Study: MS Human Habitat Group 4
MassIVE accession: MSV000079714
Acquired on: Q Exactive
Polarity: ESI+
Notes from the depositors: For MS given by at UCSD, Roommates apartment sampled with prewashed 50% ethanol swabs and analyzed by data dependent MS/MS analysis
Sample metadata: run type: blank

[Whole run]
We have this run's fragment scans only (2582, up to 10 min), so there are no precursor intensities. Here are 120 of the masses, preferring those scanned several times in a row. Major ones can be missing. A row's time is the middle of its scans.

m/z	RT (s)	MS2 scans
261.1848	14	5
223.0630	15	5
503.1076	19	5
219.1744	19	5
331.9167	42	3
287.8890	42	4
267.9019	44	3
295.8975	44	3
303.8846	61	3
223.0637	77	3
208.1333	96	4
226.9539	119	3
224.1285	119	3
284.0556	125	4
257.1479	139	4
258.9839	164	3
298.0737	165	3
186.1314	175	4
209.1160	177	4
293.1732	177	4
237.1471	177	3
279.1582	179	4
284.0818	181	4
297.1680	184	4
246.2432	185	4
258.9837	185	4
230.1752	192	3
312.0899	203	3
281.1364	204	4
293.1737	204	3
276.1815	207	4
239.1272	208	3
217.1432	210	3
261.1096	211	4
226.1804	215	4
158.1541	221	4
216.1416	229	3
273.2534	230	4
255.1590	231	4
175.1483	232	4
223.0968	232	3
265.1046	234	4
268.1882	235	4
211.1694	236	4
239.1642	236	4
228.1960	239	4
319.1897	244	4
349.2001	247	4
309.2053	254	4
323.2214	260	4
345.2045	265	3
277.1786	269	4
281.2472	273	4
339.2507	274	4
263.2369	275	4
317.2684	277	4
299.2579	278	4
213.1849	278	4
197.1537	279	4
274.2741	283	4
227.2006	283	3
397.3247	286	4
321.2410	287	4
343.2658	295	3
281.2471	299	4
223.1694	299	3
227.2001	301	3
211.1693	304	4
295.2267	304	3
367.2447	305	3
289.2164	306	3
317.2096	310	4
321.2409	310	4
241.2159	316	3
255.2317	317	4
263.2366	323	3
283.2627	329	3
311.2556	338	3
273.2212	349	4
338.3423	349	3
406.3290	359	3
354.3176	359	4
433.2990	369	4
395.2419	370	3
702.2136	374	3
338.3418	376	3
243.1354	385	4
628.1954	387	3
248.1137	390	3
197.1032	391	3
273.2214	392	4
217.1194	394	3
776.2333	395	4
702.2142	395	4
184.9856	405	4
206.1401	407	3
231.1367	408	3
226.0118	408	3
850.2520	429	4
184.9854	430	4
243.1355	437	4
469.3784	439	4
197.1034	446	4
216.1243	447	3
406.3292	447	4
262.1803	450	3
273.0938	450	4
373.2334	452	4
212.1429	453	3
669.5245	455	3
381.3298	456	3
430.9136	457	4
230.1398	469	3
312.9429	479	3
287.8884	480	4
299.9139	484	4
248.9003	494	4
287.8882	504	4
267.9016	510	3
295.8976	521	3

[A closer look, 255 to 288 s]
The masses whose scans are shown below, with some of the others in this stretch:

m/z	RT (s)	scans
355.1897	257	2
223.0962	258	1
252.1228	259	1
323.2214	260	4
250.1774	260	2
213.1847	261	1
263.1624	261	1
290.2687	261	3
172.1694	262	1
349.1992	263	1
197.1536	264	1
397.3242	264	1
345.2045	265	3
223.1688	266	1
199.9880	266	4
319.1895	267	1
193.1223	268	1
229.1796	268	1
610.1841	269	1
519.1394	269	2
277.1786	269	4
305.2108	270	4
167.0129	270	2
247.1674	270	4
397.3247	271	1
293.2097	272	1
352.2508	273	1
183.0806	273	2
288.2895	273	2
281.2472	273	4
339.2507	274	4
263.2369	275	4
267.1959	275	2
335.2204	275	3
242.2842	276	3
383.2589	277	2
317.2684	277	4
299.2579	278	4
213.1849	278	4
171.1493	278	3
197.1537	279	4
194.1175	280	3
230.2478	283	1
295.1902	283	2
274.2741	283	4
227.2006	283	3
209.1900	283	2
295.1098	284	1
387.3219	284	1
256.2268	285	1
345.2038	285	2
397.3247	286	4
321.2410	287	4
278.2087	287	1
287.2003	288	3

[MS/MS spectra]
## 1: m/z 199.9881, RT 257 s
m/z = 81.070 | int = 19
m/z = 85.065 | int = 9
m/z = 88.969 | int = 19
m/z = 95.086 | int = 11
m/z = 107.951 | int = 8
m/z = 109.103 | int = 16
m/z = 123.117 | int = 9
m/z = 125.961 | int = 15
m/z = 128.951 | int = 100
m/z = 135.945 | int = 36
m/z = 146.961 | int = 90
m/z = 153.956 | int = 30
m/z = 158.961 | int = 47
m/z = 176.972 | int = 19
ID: Reads as inorganic or metal-containing ion.

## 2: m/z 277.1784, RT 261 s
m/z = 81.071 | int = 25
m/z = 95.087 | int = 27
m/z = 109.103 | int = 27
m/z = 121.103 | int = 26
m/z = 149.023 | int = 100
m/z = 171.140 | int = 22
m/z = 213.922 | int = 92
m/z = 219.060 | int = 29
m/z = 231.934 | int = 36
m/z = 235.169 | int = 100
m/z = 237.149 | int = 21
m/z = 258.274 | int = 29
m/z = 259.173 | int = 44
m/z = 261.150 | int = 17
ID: Composition C17H25O3+; not identified further. A better scan would help confirm this.

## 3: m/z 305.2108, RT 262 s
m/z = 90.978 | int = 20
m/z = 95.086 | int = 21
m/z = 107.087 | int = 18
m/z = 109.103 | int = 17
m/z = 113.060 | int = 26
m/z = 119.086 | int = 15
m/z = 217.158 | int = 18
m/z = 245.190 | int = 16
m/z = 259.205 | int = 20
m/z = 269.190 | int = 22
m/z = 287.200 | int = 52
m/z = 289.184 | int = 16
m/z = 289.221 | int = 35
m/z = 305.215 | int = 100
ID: Neutral losses: 2 H2O to 269.190, C2H4O2 to 245.190. Fragments with one fitting formula: 119.086 C9H11+, 113.060 C6H9O2+, 95.086 C7H11+.

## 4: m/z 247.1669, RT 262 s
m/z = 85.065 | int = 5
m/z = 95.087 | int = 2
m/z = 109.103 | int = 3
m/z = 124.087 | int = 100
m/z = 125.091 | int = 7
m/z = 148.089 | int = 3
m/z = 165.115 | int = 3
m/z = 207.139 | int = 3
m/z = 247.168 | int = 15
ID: Best ion formula, uncertain: C12H19N6+. Another ion of the same compound would help confirm this.
Peaks: 124.087: C6H10N3+; 247.168: precursor

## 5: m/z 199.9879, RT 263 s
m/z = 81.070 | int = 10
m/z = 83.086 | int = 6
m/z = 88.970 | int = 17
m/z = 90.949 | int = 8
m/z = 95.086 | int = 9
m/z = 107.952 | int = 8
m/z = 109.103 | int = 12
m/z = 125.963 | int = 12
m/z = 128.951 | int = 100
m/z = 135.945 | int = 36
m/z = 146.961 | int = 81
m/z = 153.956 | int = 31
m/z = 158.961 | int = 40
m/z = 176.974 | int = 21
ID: Reads as inorganic or metal-containing ion.

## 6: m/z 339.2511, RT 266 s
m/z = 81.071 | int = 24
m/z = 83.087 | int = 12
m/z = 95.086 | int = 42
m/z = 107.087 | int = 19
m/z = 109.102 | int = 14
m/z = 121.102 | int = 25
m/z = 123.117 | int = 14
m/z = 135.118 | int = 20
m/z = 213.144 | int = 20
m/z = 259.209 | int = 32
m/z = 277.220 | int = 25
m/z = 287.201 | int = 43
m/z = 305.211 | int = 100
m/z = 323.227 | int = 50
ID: Fragments with one fitting formula: 123.117 C9H15+, 109.102 C8H13+, 95.086 C7H11+.

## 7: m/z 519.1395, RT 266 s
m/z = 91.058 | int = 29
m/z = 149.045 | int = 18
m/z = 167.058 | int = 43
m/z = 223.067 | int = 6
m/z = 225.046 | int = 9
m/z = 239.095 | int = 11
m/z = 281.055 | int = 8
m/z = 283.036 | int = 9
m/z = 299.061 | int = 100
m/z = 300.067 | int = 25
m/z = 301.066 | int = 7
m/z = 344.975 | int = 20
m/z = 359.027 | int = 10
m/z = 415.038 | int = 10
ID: Reads as siloxane background ion.

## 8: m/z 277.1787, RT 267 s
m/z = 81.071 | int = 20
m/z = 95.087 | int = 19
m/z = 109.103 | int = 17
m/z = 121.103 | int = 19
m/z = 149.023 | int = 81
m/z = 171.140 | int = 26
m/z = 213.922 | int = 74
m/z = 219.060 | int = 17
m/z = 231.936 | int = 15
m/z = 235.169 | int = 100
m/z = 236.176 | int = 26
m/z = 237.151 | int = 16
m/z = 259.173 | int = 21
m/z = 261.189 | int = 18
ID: Neutral losses: C2H2O to 235.169.

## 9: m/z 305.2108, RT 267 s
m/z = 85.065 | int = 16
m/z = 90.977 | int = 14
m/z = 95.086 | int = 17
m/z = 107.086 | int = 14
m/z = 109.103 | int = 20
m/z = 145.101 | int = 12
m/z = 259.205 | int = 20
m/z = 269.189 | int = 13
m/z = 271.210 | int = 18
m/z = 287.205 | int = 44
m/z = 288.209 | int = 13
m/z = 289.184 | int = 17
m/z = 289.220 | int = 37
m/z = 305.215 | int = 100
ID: Neutral losses: 2 H2O to 269.189, CH2O2 to 259.205. Fragments with one fitting formula: 145.101 C11H13+, 107.086 C8H11+, 95.086 C7H11+, 85.065 C5H9O+.

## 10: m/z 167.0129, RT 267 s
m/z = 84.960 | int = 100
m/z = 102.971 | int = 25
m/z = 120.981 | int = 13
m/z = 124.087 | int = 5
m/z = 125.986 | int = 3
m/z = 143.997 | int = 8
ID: Reads as inorganic or metal-containing ion.

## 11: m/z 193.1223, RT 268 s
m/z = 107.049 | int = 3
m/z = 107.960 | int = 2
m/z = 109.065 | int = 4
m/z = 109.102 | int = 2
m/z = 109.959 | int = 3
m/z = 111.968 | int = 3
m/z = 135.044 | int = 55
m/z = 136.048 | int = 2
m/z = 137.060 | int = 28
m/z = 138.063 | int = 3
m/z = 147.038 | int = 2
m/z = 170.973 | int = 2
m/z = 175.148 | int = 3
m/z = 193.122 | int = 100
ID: C12H17O2+; most likely C12H16O2 as [M+H]+. No structure assigned.
Peaks: 107.049: C7H7O+ (loss of C5H10O); 109.065: C7H9O+ (loss of C5H8O); 109.102: C8H13+ (loss of C4H4O2); 135.044: C8H7O2+ (loss of C4H10); 137.060: C8H9O2+ (loss of C4H8); 193.122: precursor

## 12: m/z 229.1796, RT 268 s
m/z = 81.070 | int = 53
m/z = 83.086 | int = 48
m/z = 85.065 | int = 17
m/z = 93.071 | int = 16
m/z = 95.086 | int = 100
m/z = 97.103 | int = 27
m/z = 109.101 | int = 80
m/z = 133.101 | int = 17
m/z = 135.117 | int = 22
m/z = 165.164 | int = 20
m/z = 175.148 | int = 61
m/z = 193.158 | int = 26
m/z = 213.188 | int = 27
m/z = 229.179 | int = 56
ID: Level 3: related to the [M+H-H2O]+ ion of Brassylic acid, O=C(O)CCCCCCCCCCCC(=O)O, with +H2 (+2.0157 Da). That gives C13H25O3+. Reads as two more hydrogens (a reduced form). The formula is firmer than the structure.
Peaks: 81.070: C6H9+; 83.086: C6H11+; 85.065: C5H9O+; 95.086: C7H11+; 109.101: C8H13+; 133.101: C10H13+; 135.117: C10H15+; 165.164: C12H21+ (loss of CH2O2 + H2O); 175.148: C13H19+ (loss of 3 H2O); 193.158: C13H21O+ (loss of 2 H2O); 229.179: precursor

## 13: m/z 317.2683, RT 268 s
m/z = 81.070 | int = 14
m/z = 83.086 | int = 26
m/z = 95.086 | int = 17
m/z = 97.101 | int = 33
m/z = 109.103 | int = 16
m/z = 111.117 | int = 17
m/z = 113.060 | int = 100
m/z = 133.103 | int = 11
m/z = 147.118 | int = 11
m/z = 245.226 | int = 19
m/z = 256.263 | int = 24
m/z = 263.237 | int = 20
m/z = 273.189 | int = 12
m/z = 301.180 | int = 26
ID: C18H37O4+; most likely C18H36O4 as [M+H]+. No structure assigned.
Peaks: 81.070: C6H9+; 83.086: C6H11+; 95.086: C7H11+; 97.101: C7H13+; 111.117: C8H15+; 113.060: C6H9O2+; 245.226: C18H29+; 263.237: C18H31O+ (loss of 3 H2O)

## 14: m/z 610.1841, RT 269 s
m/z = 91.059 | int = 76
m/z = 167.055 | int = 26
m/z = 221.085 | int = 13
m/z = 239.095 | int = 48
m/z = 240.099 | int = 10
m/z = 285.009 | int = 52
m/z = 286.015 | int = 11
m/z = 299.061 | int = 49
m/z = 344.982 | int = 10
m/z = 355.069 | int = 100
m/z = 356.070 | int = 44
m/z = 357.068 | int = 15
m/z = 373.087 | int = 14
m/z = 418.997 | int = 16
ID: Reads as siloxane background ion.

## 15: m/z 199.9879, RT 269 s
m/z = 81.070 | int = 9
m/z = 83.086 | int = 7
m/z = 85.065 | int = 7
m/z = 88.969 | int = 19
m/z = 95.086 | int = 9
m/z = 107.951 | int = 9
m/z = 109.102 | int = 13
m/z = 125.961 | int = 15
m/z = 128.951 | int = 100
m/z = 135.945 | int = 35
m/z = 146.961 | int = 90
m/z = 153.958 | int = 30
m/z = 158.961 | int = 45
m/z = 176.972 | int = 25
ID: Reads as inorganic or metal-containing ion.

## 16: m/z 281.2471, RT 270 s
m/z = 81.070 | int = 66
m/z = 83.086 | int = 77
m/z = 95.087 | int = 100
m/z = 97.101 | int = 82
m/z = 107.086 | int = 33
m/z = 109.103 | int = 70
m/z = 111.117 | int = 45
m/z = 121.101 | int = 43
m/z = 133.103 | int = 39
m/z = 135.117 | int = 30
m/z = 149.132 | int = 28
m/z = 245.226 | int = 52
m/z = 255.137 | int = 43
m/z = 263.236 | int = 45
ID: Appears at about the same time as scan 13, and the two masses fit one molecule, C18H36O4, as [M+H]+ there and [M+H-2H2O]+ here. So this ion is probably C18H33O2+.
Peaks: 81.070: C6H9+; 83.086: C6H11+; 97.101: C7H13+; 107.086: C8H11+; 111.117: C8H15+; 121.101: C9H13+; 135.117: C10H15+; 149.132: C11H17+; 245.226: C18H29+ (loss of 2 H2O); 263.236: C18H31O+ (loss of H2O)

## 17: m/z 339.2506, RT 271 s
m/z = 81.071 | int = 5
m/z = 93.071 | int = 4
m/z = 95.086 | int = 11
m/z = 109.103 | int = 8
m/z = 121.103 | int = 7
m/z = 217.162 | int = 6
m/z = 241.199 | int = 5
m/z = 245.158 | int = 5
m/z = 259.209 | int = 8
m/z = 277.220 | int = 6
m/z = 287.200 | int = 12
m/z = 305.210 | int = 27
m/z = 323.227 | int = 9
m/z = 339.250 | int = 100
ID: Appears at about the same time as scan 13, and the two masses fit one molecule, C18H36O4, as [M+H]+ there and [M+Na]+ here. The ion is then C18H36NaO4+.

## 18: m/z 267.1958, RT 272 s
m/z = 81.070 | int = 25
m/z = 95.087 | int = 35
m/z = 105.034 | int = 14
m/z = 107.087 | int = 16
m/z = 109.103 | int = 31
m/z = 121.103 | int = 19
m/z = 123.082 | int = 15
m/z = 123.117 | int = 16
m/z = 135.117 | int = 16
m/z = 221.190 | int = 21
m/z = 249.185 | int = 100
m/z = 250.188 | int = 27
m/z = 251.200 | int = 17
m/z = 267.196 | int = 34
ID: Composition C16H27O3+; not identified further. A better scan would help confirm this.

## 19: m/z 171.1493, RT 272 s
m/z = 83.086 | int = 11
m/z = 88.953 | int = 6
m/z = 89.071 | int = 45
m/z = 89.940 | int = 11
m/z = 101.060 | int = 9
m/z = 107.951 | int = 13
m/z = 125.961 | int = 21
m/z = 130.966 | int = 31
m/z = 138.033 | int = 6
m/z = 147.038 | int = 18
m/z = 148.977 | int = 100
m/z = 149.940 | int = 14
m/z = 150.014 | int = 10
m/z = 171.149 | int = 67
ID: Composition C9H19N2O+; not identified further. A better scan would help confirm this. Some main peaks are unassigned, so the spectrum may be mixed.

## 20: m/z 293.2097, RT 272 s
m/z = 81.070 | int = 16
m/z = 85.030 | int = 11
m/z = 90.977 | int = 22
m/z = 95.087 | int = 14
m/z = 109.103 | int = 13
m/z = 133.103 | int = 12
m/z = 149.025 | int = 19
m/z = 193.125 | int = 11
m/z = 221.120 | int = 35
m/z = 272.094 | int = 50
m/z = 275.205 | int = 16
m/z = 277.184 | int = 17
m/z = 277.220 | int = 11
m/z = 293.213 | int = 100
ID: Composition C18H29O3+; not identified further. A better scan would help confirm this. Some main peaks are unassigned, so the spectrum may be mixed.

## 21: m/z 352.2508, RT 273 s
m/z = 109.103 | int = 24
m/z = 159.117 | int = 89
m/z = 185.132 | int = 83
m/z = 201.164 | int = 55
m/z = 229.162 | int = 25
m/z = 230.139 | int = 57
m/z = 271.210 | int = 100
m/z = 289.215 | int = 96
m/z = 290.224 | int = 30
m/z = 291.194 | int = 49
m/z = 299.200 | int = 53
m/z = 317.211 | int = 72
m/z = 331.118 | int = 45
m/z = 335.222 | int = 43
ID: Composition C17H38NO4S+; not identified further. A better scan would help confirm this.

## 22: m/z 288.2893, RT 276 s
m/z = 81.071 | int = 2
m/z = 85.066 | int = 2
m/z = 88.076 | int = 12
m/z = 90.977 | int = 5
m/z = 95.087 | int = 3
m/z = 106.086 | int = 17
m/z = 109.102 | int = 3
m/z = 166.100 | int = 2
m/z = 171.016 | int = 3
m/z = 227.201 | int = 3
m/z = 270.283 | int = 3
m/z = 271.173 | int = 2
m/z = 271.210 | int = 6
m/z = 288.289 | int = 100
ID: Composition C17H38NO2+; not identified further.

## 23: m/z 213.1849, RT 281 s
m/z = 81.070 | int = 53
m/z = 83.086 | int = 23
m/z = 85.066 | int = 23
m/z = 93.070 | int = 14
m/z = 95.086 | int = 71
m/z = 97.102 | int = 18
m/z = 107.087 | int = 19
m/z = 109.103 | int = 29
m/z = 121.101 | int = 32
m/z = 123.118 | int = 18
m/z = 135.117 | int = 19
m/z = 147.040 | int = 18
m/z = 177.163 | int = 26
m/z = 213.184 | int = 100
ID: C13H25O2+; most likely C13H24O2 as [M+H]+. No structure assigned.
Peaks: 81.070: C6H9+; 83.086: C6H11+; 93.070: C7H9+; 95.086: C7H11+; 97.102: C7H13+; 135.117: C10H15+; 177.163: C13H21+ (loss of 2 H2O); 213.184: precursor

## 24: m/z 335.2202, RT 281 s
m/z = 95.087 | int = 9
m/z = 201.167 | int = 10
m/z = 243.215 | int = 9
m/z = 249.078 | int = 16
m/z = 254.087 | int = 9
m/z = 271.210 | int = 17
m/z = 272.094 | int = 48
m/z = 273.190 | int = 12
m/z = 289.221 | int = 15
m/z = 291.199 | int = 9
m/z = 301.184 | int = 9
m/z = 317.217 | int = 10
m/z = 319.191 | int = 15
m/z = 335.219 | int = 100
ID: No confident match or formula.

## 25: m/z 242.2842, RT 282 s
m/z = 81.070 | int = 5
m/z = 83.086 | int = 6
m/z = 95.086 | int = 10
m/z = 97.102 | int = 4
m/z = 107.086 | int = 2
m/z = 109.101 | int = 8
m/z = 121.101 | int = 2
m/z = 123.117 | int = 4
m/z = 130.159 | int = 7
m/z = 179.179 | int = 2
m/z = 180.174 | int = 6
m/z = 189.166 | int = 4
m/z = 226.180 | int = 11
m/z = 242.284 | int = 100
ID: Best ion formula, uncertain: C16H36N+.

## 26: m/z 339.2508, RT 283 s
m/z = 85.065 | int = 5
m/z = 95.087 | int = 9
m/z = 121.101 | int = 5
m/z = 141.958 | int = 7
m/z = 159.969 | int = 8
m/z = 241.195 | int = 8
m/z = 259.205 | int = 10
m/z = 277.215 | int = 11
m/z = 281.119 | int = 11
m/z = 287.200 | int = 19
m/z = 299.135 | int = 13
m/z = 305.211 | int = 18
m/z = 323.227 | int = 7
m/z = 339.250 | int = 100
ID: This mass peaks at the same time as that of scan 13, and together they fit one molecule, C18H36O4, as [M+H]+ there and [M+Na]+ here. [M+Na]+ of C18H36O4; a weak lead is 9,10-Dihydroxystearic acid, CCCCCCCCC(O)C(O)CCCCCCCC(=O)O or something close to it.

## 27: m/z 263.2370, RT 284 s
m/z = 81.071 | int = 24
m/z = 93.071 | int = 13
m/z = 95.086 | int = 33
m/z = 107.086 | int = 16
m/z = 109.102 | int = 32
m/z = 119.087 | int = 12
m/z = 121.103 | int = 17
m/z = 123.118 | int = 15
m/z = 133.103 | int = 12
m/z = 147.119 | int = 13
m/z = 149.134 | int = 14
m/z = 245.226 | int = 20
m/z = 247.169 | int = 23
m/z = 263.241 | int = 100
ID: Neutral losses: H2O to 245.226. Fragments with one fitting formula: 109.102 C8H13+, 107.086 C8H11+, 95.086 C7H11+.

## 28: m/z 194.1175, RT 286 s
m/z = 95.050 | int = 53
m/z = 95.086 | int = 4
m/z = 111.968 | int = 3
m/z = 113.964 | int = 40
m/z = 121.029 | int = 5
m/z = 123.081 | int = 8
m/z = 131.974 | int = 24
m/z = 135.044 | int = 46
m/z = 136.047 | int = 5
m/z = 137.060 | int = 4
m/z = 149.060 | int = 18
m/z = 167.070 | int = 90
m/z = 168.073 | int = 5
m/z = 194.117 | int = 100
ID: Composition C11H16NO2+; not identified further.

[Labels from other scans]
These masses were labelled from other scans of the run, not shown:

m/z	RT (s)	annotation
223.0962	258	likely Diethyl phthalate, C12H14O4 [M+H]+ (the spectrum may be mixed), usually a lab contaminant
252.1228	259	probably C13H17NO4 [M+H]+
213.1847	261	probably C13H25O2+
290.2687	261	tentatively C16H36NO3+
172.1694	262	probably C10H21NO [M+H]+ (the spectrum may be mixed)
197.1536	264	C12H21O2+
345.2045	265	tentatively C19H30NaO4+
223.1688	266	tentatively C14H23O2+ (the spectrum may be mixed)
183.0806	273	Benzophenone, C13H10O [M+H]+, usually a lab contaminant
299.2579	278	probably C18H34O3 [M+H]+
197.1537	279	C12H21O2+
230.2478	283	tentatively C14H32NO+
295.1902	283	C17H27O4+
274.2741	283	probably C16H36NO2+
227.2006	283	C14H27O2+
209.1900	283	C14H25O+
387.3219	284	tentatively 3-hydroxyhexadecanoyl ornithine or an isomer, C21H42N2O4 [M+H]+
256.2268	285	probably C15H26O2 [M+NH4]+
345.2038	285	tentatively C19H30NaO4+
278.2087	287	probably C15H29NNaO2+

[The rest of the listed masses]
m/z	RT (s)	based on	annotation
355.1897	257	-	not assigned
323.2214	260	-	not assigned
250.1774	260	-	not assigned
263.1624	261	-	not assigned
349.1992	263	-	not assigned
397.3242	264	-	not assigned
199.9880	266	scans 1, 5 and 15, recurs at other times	probably an inorganic or metal-containing ion (perhaps background, or a peak's tail)
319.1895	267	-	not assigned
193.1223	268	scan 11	probably C12H16O2 [M+H]+
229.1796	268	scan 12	C13H25O3+
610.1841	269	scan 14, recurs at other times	probably a siloxane background ion (perhaps background, or a peak's tail)
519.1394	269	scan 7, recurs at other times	probably a siloxane background ion (perhaps background, or a peak's tail)
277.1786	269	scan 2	probably C17H25O3+
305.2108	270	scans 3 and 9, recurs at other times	not assigned (perhaps background, or a peak's tail)
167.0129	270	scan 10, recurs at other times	probably an inorganic or metal-containing ion (perhaps background, or a peak's tail)
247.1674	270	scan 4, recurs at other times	tentatively C12H19N6+ (perhaps background, or a peak's tail)
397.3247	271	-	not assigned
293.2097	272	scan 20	probably C18H29O3+ (the spectrum may be mixed)
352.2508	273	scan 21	probably C17H38NO4S+
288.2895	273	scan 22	probably C17H38NO2+
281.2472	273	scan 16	C18H33O2+
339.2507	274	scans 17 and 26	tentatively 9,10-Dihydroxystearic acid or an isomer, C18H36O4 [M+Na]+
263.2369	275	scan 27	not assigned
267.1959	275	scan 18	probably C16H27O3+
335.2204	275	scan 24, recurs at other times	not assigned (perhaps background, or a peak's tail)
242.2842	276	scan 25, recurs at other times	tentatively C16H36N+ (perhaps background, or a peak's tail)
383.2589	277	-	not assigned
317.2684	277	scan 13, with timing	probably [M+H]+ of the molecule that gives 339.2507 (tentatively 9,10-Dihydroxystearic acid or an isomer)
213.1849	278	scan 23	probably C13H24O2 [M+H]+
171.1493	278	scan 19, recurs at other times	probably C9H19N2O+ (the spectrum may be mixed) (perhaps background, or a peak's tail)
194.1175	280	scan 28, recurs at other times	probably C11H16NO2+ (perhaps background, or a peak's tail)
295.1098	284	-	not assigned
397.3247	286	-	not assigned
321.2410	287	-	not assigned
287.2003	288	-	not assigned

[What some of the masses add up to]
- At 274 s, 2 masses probably come from one molecule, tentatively 9,10-Dihydroxystearic acid or an isomer (C18H36O4): 339.2507 [M+Na]+ and 317.2684 [M+H]+.